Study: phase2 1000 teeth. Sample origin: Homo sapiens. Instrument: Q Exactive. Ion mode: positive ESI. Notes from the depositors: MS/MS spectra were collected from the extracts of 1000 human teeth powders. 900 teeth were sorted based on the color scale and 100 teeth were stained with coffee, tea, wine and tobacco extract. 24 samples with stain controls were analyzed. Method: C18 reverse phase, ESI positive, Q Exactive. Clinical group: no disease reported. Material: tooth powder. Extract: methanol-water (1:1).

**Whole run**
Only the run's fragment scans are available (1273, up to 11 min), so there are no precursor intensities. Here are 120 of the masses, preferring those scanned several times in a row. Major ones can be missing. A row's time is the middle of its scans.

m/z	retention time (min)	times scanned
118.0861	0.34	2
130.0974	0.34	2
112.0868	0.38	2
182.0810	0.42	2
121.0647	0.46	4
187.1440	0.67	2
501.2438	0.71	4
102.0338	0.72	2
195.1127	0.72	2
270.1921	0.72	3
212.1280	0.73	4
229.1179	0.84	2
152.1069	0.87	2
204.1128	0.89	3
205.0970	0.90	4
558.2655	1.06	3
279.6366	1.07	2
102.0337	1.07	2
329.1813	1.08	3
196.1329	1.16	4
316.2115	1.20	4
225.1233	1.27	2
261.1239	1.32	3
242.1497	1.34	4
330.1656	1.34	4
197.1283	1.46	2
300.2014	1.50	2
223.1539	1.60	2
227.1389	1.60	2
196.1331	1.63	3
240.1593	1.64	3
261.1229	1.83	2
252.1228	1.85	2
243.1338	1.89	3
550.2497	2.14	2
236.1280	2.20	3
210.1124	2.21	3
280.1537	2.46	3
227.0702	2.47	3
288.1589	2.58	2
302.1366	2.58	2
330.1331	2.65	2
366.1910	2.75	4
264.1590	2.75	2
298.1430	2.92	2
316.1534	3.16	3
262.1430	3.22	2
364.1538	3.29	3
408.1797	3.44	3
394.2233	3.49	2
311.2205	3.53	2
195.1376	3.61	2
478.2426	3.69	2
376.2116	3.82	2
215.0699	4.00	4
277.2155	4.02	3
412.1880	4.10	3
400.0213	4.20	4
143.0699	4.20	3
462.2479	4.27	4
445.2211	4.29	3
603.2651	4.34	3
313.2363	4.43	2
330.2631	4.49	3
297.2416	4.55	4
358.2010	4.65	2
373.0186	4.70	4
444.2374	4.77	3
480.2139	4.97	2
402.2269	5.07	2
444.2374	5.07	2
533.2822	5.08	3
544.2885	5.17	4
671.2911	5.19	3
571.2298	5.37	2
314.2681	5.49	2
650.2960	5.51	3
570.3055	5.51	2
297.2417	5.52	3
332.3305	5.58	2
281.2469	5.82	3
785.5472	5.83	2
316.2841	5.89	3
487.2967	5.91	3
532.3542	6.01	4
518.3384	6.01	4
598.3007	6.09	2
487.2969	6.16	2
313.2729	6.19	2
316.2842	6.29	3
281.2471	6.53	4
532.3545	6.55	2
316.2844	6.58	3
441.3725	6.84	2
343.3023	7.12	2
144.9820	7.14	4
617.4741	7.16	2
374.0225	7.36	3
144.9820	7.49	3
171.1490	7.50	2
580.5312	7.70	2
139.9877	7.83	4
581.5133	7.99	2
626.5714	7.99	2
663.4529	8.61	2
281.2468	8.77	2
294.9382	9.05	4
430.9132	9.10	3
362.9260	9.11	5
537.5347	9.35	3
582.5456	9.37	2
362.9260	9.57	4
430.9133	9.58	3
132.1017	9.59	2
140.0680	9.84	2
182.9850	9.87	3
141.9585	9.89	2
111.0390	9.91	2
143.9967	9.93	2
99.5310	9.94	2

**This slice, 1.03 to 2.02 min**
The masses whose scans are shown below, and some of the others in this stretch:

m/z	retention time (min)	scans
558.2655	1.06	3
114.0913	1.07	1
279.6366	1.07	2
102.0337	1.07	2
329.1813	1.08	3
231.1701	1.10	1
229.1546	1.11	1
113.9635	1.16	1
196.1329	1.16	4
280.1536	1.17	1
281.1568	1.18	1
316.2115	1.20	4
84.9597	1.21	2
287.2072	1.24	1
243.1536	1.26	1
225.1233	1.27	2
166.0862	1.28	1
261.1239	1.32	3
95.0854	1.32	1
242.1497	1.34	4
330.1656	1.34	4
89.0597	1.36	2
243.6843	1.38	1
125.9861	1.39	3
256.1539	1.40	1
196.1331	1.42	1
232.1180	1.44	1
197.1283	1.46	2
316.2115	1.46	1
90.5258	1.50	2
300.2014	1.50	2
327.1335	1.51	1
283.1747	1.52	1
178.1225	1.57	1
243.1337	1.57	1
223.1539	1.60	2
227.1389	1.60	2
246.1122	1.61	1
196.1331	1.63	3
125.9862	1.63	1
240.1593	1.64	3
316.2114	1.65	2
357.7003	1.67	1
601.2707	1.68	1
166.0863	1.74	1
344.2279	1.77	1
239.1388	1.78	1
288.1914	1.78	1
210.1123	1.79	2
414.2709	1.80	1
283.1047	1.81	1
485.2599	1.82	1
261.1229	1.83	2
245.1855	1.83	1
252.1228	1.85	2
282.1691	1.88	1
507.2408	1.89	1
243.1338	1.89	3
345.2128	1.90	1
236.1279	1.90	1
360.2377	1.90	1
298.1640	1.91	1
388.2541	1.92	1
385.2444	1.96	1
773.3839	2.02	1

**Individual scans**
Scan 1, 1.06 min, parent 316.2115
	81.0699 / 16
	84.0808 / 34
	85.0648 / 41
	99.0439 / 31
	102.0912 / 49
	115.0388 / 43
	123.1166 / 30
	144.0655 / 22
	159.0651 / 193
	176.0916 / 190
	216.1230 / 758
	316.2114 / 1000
Tentatively COC(=O)CCC(=O)OCCN1C(C)(C)CC(O)CC1(C)C (C16H29NO5, [M+H]+).
Chance of each structure for C16H29NO5 [M+H]+: COC(=O)CCC(=O)OCCN1C(C)(C)CC(O)CC1(C)C: 66%; C=C(CC(=O)OC)OOCCN1C(C)(C)CC(O)CC1(C)C: 6%; COC(=O)CCC(=O)OCCN1C(C)(C)CCC(O)C1(C)C: 3%; something else: 25%
Assigned peaks: 84.0808 C5H10N+; 85.0648 C5H9O+; 99.0439 C5H7O2+; 102.0912 C5H12NO+; 115.0388 C5H7O3+; 159.0651 C7H11O4+; 176.0916 C7H14NO4+; 216.1230 C10H18NO4+; 316.2114 C16H30NO5+ precursor

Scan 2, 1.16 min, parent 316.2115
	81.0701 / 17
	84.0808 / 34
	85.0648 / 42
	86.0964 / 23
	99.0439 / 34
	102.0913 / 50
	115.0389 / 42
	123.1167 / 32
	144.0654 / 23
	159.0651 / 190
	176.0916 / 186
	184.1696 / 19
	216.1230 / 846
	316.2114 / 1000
Tentatively COC(=O)CCC(=O)OCCN1C(C)(C)CC(O)CC1(C)C (C16H29NO5, [M+H]+).
Chance of each structure for C16H29NO5 [M+H]+: COC(=O)CCC(=O)OCCN1C(C)(C)CC(O)CC1(C)C: 66%; C=C(CC(=O)OC)OOCCN1C(C)(C)CC(O)CC1(C)C: 6%; COC(=O)CCC(=O)OCCN1C(C)(C)CCC(O)C1(C)C: 3%; something else: 25%
Assigned peaks: 84.0808 C5H10N+; 85.0648 C5H9O+; 102.0913 C5H12NO+; 115.0389 C5H7O3+; 159.0651 C7H11O4+; 176.0916 C7H14NO4+; 216.1230 C10H18NO4+; 316.2114 C16H30NO5+ precursor

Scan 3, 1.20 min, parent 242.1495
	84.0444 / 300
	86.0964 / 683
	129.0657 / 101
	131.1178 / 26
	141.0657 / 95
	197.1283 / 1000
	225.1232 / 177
Tentatively CC(C)CC1NC(=O)C(CCC(N)=O)NC1=O or a related isomer (C11H19N3O3, [M+H]+). Likely class: Carboxylic acids and derivatives.
Assigned peaks: 84.0444 C4H6NO+; 86.0964 C5H12N+; 129.0657 C5H9N2O2+; 141.0657 C6H9N2O2+; 197.1283 C10H17N2O2+; 225.1232 C11H17N2O3+

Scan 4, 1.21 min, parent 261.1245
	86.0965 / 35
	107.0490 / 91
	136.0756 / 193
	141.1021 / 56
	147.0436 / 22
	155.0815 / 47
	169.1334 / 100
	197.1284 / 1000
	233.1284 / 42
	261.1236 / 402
C14H17N2O3+; most likely C14H16N2O3 as [M+H]+. No structure assigned.

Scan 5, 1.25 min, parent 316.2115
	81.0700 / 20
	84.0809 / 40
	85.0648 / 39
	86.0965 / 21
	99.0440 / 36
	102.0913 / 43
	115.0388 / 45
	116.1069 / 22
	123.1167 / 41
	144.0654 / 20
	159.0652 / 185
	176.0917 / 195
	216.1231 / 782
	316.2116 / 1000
Tentatively COC(=O)CCC(=O)OCCN1C(C)(C)CC(O)CC1(C)C (C16H29NO5, [M+H]+).
Chance of each structure for C16H29NO5 [M+H]+: COC(=O)CCC(=O)OCCN1C(C)(C)CC(O)CC1(C)C: 66%; C=C(CC(=O)OC)OOCCN1C(C)(C)CC(O)CC1(C)C: 6%; COC(=O)CCC(=O)OCCN1C(C)(C)CCC(O)C1(C)C: 3%; something else: 25%
Assigned peaks: 84.0809 C5H10N+; 85.0648 C5H9O+; 99.0440 C5H7O2+; 102.0913 C5H12NO+; 115.0388 C5H7O3+; 123.1167 C9H15+; 159.0652 C7H11O4+; 176.0917 C7H14NO4+; 216.1231 C10H18NO4+; 316.2116 C16H30NO5+ precursor

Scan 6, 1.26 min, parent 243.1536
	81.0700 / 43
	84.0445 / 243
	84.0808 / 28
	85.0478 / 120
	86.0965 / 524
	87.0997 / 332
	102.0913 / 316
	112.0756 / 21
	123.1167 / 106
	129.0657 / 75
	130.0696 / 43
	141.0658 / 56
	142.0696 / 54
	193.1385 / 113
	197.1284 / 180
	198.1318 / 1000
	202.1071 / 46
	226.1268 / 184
Tentative composition C11H20N3O3+. The selected precursor is its M+1 isotope peak.

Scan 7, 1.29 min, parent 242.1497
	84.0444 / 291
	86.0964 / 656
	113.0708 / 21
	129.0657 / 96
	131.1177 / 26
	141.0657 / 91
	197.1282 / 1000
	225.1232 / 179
Tentatively CC(C)CC1NC(=O)C(CCC(N)=O)NC1=O or a related isomer (C11H19N3O3, [M+H]+). Likely class: Carboxylic acids and derivatives.
Assigned peaks: 84.0444 C4H6NO+; 86.0964 C5H12N+; 129.0657 C5H9N2O2+; 141.0657 C6H9N2O2+; 197.1282 C10H17N2O2+; 225.1232 C11H17N2O3+

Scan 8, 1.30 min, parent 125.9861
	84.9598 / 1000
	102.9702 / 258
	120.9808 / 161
Probably not a sample metabolite as such: calcium adduct ion, CaC3H4NO2+.

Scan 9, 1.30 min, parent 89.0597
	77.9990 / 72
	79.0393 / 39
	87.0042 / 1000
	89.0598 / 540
Composition C4H9O2+; not identified further. A better scan would help confirm this.

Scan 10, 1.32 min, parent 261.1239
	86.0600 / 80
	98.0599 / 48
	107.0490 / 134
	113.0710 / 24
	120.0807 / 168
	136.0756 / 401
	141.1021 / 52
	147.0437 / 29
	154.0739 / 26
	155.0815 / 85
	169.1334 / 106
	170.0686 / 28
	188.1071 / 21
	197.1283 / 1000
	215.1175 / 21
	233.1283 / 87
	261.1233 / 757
C14H17N2O3+; most likely C14H16N2O3 as [M+H]+. No structure assigned.

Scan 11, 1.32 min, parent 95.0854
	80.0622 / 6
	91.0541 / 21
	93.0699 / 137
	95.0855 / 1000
Composition C7H11+; not identified further.

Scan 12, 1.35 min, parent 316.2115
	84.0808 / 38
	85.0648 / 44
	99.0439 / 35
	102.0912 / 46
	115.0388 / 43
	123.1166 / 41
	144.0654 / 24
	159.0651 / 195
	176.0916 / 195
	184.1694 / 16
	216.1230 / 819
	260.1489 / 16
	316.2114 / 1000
Tentatively COC(=O)CCC(=O)OCCN1C(C)(C)CC(O)CC1(C)C (C16H29NO5, [M+H]+).
Chance of each structure for C16H29NO5 [M+H]+: COC(=O)CCC(=O)OCCN1C(C)(C)CC(O)CC1(C)C: 66%; C=C(CC(=O)OC)OOCCN1C(C)(C)CC(O)CC1(C)C: 6%; COC(=O)CCC(=O)OCCN1C(C)(C)CCC(O)C1(C)C: 3%; something else: 25%
Assigned peaks: 84.0808 C5H10N+; 85.0648 C5H9O+; 99.0439 C5H7O2+; 102.0912 C5H12NO+; 115.0388 C5H7O3+; 123.1166 C9H15+; 159.0651 C7H11O4+; 176.0916 C7H14NO4+; 216.1230 C10H18NO4+; 316.2114 C16H30NO5+ precursor

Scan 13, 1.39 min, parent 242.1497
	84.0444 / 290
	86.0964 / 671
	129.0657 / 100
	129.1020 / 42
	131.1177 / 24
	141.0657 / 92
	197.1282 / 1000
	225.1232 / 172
Tentatively CC(C)CC1NC(=O)C(CCC(N)=O)NC1=O or a related isomer (C11H19N3O3, [M+H]+). Likely class: Carboxylic acids and derivatives.
Assigned peaks: 84.0444 C4H6NO+; 86.0964 C5H12N+; 129.0657 C5H9N2O2+; 129.1020 C6H13N2O+; 141.0657 C6H9N2O2+; 197.1282 C10H17N2O2+; 225.1232 C11H17N2O3+

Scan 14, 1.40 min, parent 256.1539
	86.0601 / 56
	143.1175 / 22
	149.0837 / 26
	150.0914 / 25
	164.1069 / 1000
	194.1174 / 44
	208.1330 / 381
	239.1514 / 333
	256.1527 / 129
Formula candidates: C13H22NO4+ 0.64. Under C13H22NO4+: assigned ions: 208.1330 C12H18NO2+, 194.1174 C11H16NO2+, 164.1069 C10H14NO+, 86.0601 C4H8NO+.

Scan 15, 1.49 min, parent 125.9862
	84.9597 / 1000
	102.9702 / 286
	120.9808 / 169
Probably not a sample metabolite as such: calcium adduct ion, CaC3H4NO2+.

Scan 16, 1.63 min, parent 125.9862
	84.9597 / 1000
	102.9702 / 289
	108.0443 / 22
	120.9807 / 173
Probably not a sample metabolite as such: calcium adduct ion, CaC3H4NO2+.

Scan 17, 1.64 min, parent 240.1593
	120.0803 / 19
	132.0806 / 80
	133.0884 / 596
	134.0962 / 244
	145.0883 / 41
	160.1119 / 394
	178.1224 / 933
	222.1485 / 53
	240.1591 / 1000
Likely 2-[N-[2-(2-hydroxyethoxy)ethyl]-3-methylanilino]ethanol, Cc1cccc(N(CCO)CCOCCO)c1 (C13H21NO3, [M+H]+). Likely class: Benzene and substituted derivatives.
Chance of each structure for C13H21NO3 [M+H]+: 2-[N-[2-(2-hydroxyethoxy)ethyl]-3-methylanilino]ethanol, Cc1cccc(N(CCO)CCOCCO)c1: 72%; 2-[N-[2-(2-hydroxyethoxy)ethyl]-4-methylanilino]ethanol, Cc1ccc(N(CCO)CCOCCO)cc1: 6%; something else: 22%
Assigned peaks: 132.0806 C9H10N+; 134.0962 C9H12N+; 160.1119 C11H14N+; 178.1224 C11H16NO+ (piece *CCN(CCO)c1cccc(C)c1); 222.1485 C13H20NO2+; 240.1591 C13H22NO3+ precursor

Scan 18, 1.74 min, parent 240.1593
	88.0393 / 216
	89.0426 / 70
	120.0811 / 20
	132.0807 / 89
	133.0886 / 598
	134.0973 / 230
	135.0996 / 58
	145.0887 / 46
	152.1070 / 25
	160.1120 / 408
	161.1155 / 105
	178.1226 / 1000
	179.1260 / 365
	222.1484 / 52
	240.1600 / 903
Tentatively 2-[N-[2-(2-hydroxyethoxy)ethyl]-3-methylanilino]ethanol, Cc1cccc(N(CCO)CCOCCO)c1 (C13H21NO3, [M+H]+).
Chance of each structure for C13H21NO3 [M+H]+: 2-[N-[2-(2-hydroxyethoxy)ethyl]-3-methylanilino]ethanol, Cc1cccc(N(CCO)CCOCCO)c1: 70%; 2-[N-[2-(2-hydroxyethoxy)ethyl]-4-methylanilino]ethanol, Cc1ccc(N(CCO)CCOCCO)cc1: 6%; something else: 24%
Assigned peaks: 88.0393 C3H6NO2+; 132.0807 C9H10N+; 134.0973 C9H12N+; 160.1120 C11H14N+; 178.1226 C11H16NO+; 222.1484 C13H20NO2+; 240.1600 C13H22NO3+ precursor

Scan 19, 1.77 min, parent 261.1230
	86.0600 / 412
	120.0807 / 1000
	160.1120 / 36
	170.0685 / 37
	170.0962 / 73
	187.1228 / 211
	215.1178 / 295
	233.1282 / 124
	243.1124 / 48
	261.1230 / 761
Level 3: C14H16N2O3 | [M+H]+ | cyclo(-L-Phe-D-6-Hyp) or isomer | O=C1C(Cc2ccccc2)NC(=O)C2(O)CCCN12.
Assigned peaks: 86.0600 C4H8NO+; 120.0807 C8H10N+; 160.1120 C11H14N+; 170.0962 C12H12N+; 187.1228 C12H15N2+; 215.1178 C13H15N2O+; 261.1230 C14H17N2O3+ precursor

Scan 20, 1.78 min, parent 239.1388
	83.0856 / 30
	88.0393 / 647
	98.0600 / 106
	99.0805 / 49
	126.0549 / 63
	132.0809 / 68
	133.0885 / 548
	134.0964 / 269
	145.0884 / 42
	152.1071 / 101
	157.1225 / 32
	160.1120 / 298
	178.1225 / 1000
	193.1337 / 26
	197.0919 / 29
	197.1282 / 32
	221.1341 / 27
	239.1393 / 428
C12H19N2O3+; most likely C12H18N2O3 as [M+H]+. No structure assigned.
Chance of each structure for C12H18N2O3 [M+H]+: Cc1cccc(N(CCO)CCOC(N)=O)c1 (in silico): 10%; Cc1cc2c(n1CCOC(N)=O)CCCC2O: 5%; something else: 85%
Assigned peaks: 88.0393 C3H6NO2+; 98.0600 C5H8NO+; 99.0805 C6H11O+; 126.0549 C6H8NO2+; 132.0809 C9H10N+; 134.0964 C9H12N+; 152.1071 C9H14NO+; 160.1120 C11H14N+; 178.1225 C11H16NO+; 239.1393 C12H19N2O3+ precursor

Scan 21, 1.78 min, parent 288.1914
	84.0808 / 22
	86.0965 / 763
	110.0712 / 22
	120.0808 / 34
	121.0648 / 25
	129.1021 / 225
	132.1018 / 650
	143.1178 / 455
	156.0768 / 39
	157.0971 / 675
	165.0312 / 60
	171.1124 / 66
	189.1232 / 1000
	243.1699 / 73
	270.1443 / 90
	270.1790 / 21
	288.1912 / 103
C13H26N3O4+; most likely C13H25N3O4 as [M+H]+. No structure assigned. Likely class: Polypeptides.
Chance of each structure for C13H25N3O4 [M+H]+: Val-Gly-Leu, CC(C)CC(NC(=O)CNC(=O)C(N)C(C)C)C(=O)O: 23%; Val-Gly-Ile, CCC(C)C(NC(=O)CNC(=O)C(N)C(C)C)C(=O)O: 16%; something else: 61%
Assigned peaks: 86.0965 C5H12N+; 129.1021 C6H13N2O+; 132.1018 C6H14NO2+; 143.1178 C7H15N2O+; 157.0971 C7H13N2O2+; 171.1124 C8H15N2O2+; 189.1232 C8H17N2O3+; 243.1699 C12H23N2O3+; 288.1912 C13H26N3O4+ precursor

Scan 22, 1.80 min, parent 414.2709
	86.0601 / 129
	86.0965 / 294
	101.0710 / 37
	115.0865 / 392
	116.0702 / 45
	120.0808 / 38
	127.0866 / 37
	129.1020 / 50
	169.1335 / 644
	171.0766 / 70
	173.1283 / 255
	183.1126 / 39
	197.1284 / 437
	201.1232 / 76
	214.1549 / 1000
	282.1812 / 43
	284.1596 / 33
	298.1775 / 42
C19H36N5O5+; most likely C19H35N5O5 as [M+H]+. No structure assigned. Likely class: Polypeptides.
Assigned peaks: 86.0601 C4H8NO+; 86.0965 C5H12N+; 115.0865 C5H11N2O+; 116.0702 C5H10NO2+; 129.1020 C6H13N2O+; 169.1335 C9H17N2O+; 171.0766 C7H11N2O3+; 173.1283 C8H17N2O2+; 197.1284 C10H17N2O2+; 201.1232 C9H17N2O3+; 214.1549 C10H20N3O2+; 282.1812 C14H24N3O3+

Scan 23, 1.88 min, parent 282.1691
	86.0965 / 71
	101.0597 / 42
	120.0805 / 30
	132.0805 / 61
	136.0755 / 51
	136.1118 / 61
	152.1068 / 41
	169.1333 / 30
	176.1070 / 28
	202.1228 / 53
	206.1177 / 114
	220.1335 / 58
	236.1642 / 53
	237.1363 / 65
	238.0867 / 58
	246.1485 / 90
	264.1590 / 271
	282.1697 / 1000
C15H24NO4+; most likely C15H23NO4 as [M+H]+. No structure assigned.
Chance of each structure for C15H23NO4 [M+H]+: O=C(O)CCCCc1ccc(N(CCO)CCO)cc1 (in silico): 20%; something else: 80%
Assigned peaks: 86.0965 C5H12N+; 101.0597 C5H9O2+; 120.0805 C8H10N+; 132.0805 C9H10N+; 136.0755 C8H10NO+; 136.1118 C9H14N+; 152.1068 C9H14NO+; 176.1070 C11H14NO+; 202.1228 C13H16NO+; 206.1177 C12H16NO2+; 220.1335 C13H18NO2+; 236.1642 C14H22NO2+; 237.1363 C13H19NO3+•; 246.1485 C15H20NO2+; 264.1590 C15H22NO3+; 282.1697 C15H24NO4+ precursor

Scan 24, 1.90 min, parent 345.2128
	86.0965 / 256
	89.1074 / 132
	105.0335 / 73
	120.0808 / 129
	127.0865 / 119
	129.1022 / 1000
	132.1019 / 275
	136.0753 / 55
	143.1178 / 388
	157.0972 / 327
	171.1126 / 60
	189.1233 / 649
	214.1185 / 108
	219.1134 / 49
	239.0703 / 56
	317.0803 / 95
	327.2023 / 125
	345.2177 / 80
C15H29N4O5+; most likely C15H28N4O5 as [M+H]+. No structure assigned. Likely class: Polypeptides.
Assigned peaks: 86.0965 C5H12N+; 89.1074 C4H13N2+; 105.0335 C7H5O+; 120.0808 C8H10N+; 127.0865 C6H11N2O+; 129.1022 C6H13N2O+; 132.1019 C6H14NO2+; 136.0753 C8H10NO+; 143.1178 C7H15N2O+; 157.0972 C7H13N2O2+; 171.1126 C8H15N2O2+; 189.1233 C8H17N2O3+; 214.1185 C9H16N3O3+; 219.1134 C12H15N2O2+; 327.2023 C15H27N4O4+

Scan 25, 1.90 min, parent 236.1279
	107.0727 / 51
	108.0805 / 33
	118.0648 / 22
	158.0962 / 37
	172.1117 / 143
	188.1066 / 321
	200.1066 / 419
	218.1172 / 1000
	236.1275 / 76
C13H18NO3+; most likely C13H17NO3 as [M+H]+. No structure assigned.
Assigned peaks: 172.1117 C12H14N+; 188.1066 C12H14NO+; 200.1066 C13H14NO+; 218.1172 C13H16NO2+; 236.1275 C13H18NO3+ precursor

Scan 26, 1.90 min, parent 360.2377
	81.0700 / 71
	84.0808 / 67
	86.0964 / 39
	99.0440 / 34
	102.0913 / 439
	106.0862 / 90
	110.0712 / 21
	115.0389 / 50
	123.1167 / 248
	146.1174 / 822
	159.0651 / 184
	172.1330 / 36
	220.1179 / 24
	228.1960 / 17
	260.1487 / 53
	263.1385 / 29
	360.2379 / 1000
C18H34NO6+; most likely C18H33NO6 as [M+H]+. No structure assigned.
Chance of each structure for C18H33NO6 [M+H]+: COC(=O)CCC(=O)OC1CC(C)(C)N(OCC(C)(C)O)C(C)(C)C1: 4%; CC(C)(O)CON1C(C)(C)CC(OC(=O)CCCC(=O)O)CC1(C)C: 3%; CC1(C)CC(O)CC(C)(C)N1CCOCCOC(=O)CCCC(=O)O (in silico): 3%; something else: 90%
Assigned peaks: 81.0700 C6H9+; 84.0808 C5H10N+; 86.0964 C5H12N+; 99.0440 C5H7O2+; 102.0913 C5H12NO+; 106.0862 C4H12NO2+; 115.0389 C5H7O3+; 123.1167 C9H15+; 146.1174 C7H16NO2+; 159.0651 C7H11O4+; 172.1330 C9H18NO2+; 260.1487 C12H22NO5+; 360.2379 C18H34NO6+ precursor

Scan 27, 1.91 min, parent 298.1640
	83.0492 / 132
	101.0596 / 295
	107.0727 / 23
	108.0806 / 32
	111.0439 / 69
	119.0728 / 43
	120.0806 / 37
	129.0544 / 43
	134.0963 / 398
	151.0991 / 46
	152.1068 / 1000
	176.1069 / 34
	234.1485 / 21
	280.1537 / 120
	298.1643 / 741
C15H24NO5+; most likely C15H23NO5 as [M+H]+. No structure assigned.
Assigned peaks: 83.0492 C5H7O+; 101.0596 C5H9O2+; 111.0439 C6H7O2+; 129.0544 C6H9O3+; 134.0963 C9H12N+; 152.1068 C9H14NO+; 280.1537 C15H22NO4+; 298.1643 C15H24NO5+ precursor

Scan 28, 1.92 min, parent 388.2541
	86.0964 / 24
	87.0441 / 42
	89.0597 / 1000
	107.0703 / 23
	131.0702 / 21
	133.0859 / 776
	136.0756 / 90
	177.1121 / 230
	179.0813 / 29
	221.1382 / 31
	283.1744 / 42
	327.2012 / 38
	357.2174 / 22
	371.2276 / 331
C16H34O9, seen as [M+NH4]+; assigned to Octaethylene glycol, OCCOCCOCCOCCOCCOCCOCCOCCO. Likely class: Organooxygen compounds.
Chance of each structure for C16H34O9 [M+NH4]+: Octaethylene glycol, OCCOCCOCCOCCOCCOCCOCCOCCO: 91%; something else: 9%
Assigned peaks: 87.0441 C4H7O2+; 89.0597 C4H9O2+ (piece *CCOCCO); 133.0859 C6H13O3+ (piece *CCOCCOCCO); 177.1121 C8H17O4+ (piece *CCOCCOCCOCCO); 283.1744 C12H27O7+ (piece *OCCOCCOCCOCCOCCOCCO); 371.2276 C16H35O9+

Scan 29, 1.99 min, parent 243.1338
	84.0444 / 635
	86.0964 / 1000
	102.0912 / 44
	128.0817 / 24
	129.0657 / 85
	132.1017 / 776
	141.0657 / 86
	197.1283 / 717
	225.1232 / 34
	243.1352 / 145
C11H19N2O4+; most likely C11H18N2O4 as [M+H]+. No structure assigned. Likely class: Carboxylic acids and derivatives.
Chance of each structure for C11H18N2O4 [M+H]+: 3-(5-butan-2-yl-3,6-dioxopiperazin-2-yl)propanoic acid, CCC(C)C1NC(=O)C(CCC(=O)O)NC1=O: 7%; PyroglutamylIsoleucine, CCC(C)C(NC(=O)C1CCC(=O)N1)C(=O)O: 6%; Pyroglutamylleucine, CC(C)CC(NC(=O)C1CCC(=O)N1)C(=O)O: 5%; something else: 82%
Assigned peaks: 84.0444 C4H6NO+; 86.0964 C5H12N+; 102.0912 C5H12NO+; 129.0657 C5H9N2O2+; 132.1017 C6H14NO2+; 141.0657 C6H9N2O2+; 197.1283 C10H17N2O2+; 243.1352 C11H19N2O4+ precursor

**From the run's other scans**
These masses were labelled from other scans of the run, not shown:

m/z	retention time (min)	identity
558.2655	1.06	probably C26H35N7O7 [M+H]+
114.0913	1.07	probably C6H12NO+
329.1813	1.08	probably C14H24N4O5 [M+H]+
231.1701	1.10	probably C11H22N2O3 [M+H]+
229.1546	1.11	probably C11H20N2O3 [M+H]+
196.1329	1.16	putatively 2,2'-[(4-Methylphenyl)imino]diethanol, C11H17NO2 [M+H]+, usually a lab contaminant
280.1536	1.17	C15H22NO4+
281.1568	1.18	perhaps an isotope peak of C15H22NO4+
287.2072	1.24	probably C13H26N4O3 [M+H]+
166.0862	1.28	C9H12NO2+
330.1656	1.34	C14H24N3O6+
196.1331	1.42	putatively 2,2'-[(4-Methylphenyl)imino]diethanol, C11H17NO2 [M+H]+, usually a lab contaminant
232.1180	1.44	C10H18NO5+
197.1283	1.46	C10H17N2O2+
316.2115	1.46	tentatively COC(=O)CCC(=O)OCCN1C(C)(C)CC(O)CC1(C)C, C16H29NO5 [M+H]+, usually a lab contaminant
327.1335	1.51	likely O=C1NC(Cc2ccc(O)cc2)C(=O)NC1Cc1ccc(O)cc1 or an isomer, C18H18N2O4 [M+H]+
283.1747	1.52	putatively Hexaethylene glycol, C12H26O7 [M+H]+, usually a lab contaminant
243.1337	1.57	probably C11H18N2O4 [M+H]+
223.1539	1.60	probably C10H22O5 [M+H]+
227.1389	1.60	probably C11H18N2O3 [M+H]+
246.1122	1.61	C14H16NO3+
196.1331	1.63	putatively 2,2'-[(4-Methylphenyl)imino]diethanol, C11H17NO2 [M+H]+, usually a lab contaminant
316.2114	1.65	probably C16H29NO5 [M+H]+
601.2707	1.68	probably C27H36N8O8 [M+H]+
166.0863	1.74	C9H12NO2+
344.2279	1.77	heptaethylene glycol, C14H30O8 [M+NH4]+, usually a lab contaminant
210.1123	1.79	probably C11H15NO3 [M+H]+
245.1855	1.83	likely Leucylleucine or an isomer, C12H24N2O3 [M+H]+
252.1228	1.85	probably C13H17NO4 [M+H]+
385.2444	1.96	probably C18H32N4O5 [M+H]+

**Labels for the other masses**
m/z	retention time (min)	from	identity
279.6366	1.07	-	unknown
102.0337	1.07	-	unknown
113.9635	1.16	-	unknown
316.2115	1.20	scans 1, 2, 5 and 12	tentatively COC(=O)CCC(=O)OCCN1C(C)(C)CC(O)CC1(C)C, C16H29NO5 [M+H]+, usually a lab contaminant
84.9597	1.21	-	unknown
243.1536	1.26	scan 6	perhaps an isotope peak of C11H20N3O3+
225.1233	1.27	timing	probably [M+H-NH3]+ of the molecule that gives 242.1497 (tentatively CC(C)CC1NC(=O)C(CCC(N)=O)NC1=O or an isomer)
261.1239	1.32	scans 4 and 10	probably C14H16N2O3 [M+H]+
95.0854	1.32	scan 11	probably C7H11+
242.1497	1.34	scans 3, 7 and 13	tentatively CC(C)CC1NC(=O)C(CCC(N)=O)NC1=O or an isomer, C11H19N3O3 [M+H]+
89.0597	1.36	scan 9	probably C4H9O2+
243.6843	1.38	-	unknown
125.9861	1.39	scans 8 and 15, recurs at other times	probably a calcium adduct ion (perhaps background, or a peak's tail)
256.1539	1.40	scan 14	unknown
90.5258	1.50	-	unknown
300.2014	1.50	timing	probably [M+NH4]+ of the molecule that gives 283.1747 (putatively Hexaethylene glycol), usually a lab contaminant
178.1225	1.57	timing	probably [M+H-H2O]+ of the molecule that gives 196.1331 (putatively 2,2'-[(4-Methylphenyl)imino]diethanol), usually a lab contaminant
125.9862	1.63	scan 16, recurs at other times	probably a calcium adduct ion (perhaps background, or a peak's tail)
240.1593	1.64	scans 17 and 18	likely 2-[N-[2-(2-hydroxyethoxy)ethyl]-3-methylanilino]ethanol, C13H21NO3 [M+H]+
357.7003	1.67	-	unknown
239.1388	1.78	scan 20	probably C12H18N2O3 [M+H]+
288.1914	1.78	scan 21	probably C13H25N3O4 [M+H]+
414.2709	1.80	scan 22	probably C19H35N5O5 [M+H]+
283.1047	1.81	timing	probably [M+Na]+ of the molecule that gives 261.1229 (tentatively cyclo(-L-Phe-D-6-Hyp) or an isomer)
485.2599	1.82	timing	probably [2M+H]+ of the molecule that gives 243.1338 (C11H18N2O4)
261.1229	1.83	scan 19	tentatively cyclo(-L-Phe-D-6-Hyp) or an isomer, C14H16N2O3 [M+H]+
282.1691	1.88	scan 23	probably C15H23NO4 [M+H]+
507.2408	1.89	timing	probably [2M+Na]+ of the molecule that gives 243.1338 (C11H18N2O4)
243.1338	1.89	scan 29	probably C11H18N2O4 [M+H]+
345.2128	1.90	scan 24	probably C15H28N4O5 [M+H]+
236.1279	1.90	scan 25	probably C13H17NO3 [M+H]+
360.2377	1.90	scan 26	probably C18H33NO6 [M+H]+
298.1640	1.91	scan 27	probably C15H23NO5 [M+H]+
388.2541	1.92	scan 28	Octaethylene glycol, C16H34O9 [M+NH4]+, usually a lab contaminant
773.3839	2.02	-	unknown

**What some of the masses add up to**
- At 1.34 min, 2 masses probably come from one molecule, tentatively CC(C)CC1NC(=O)C(CCC(N)=O)NC1=O or an isomer (C11H19N3O3): 242.1497 [M+H]+ and 225.1233 [M+H-NH3]+.
- At 1.52 min, 2 masses probably come from one molecule, putatively Hexaethylene glycol (C12H26O7), usually a lab contaminant: 283.1747 [M+H]+ and 300.2014 [M+NH4]+.
- At 1.63 min, 2 masses probably come from one molecule, putatively 2,2'-[(4-Methylphenyl)imino]diethanol (C11H17NO2), usually a lab contaminant: 196.1331 [M+H]+ and 178.1225 [M+H-H2O]+.
- At 1.83 min, 2 masses probably come from one molecule, tentatively cyclo(-L-Phe-D-6-Hyp) or an isomer (C14H16N2O3): 261.1229 [M+H]+ and 283.1047 [M+Na]+.
- At 1.89 min, 3 masses probably come from one molecule, C11H18N2O4: 243.1338 [M+H]+, 485.2599 [2M+H]+ and 507.2408 [2M+Na]+.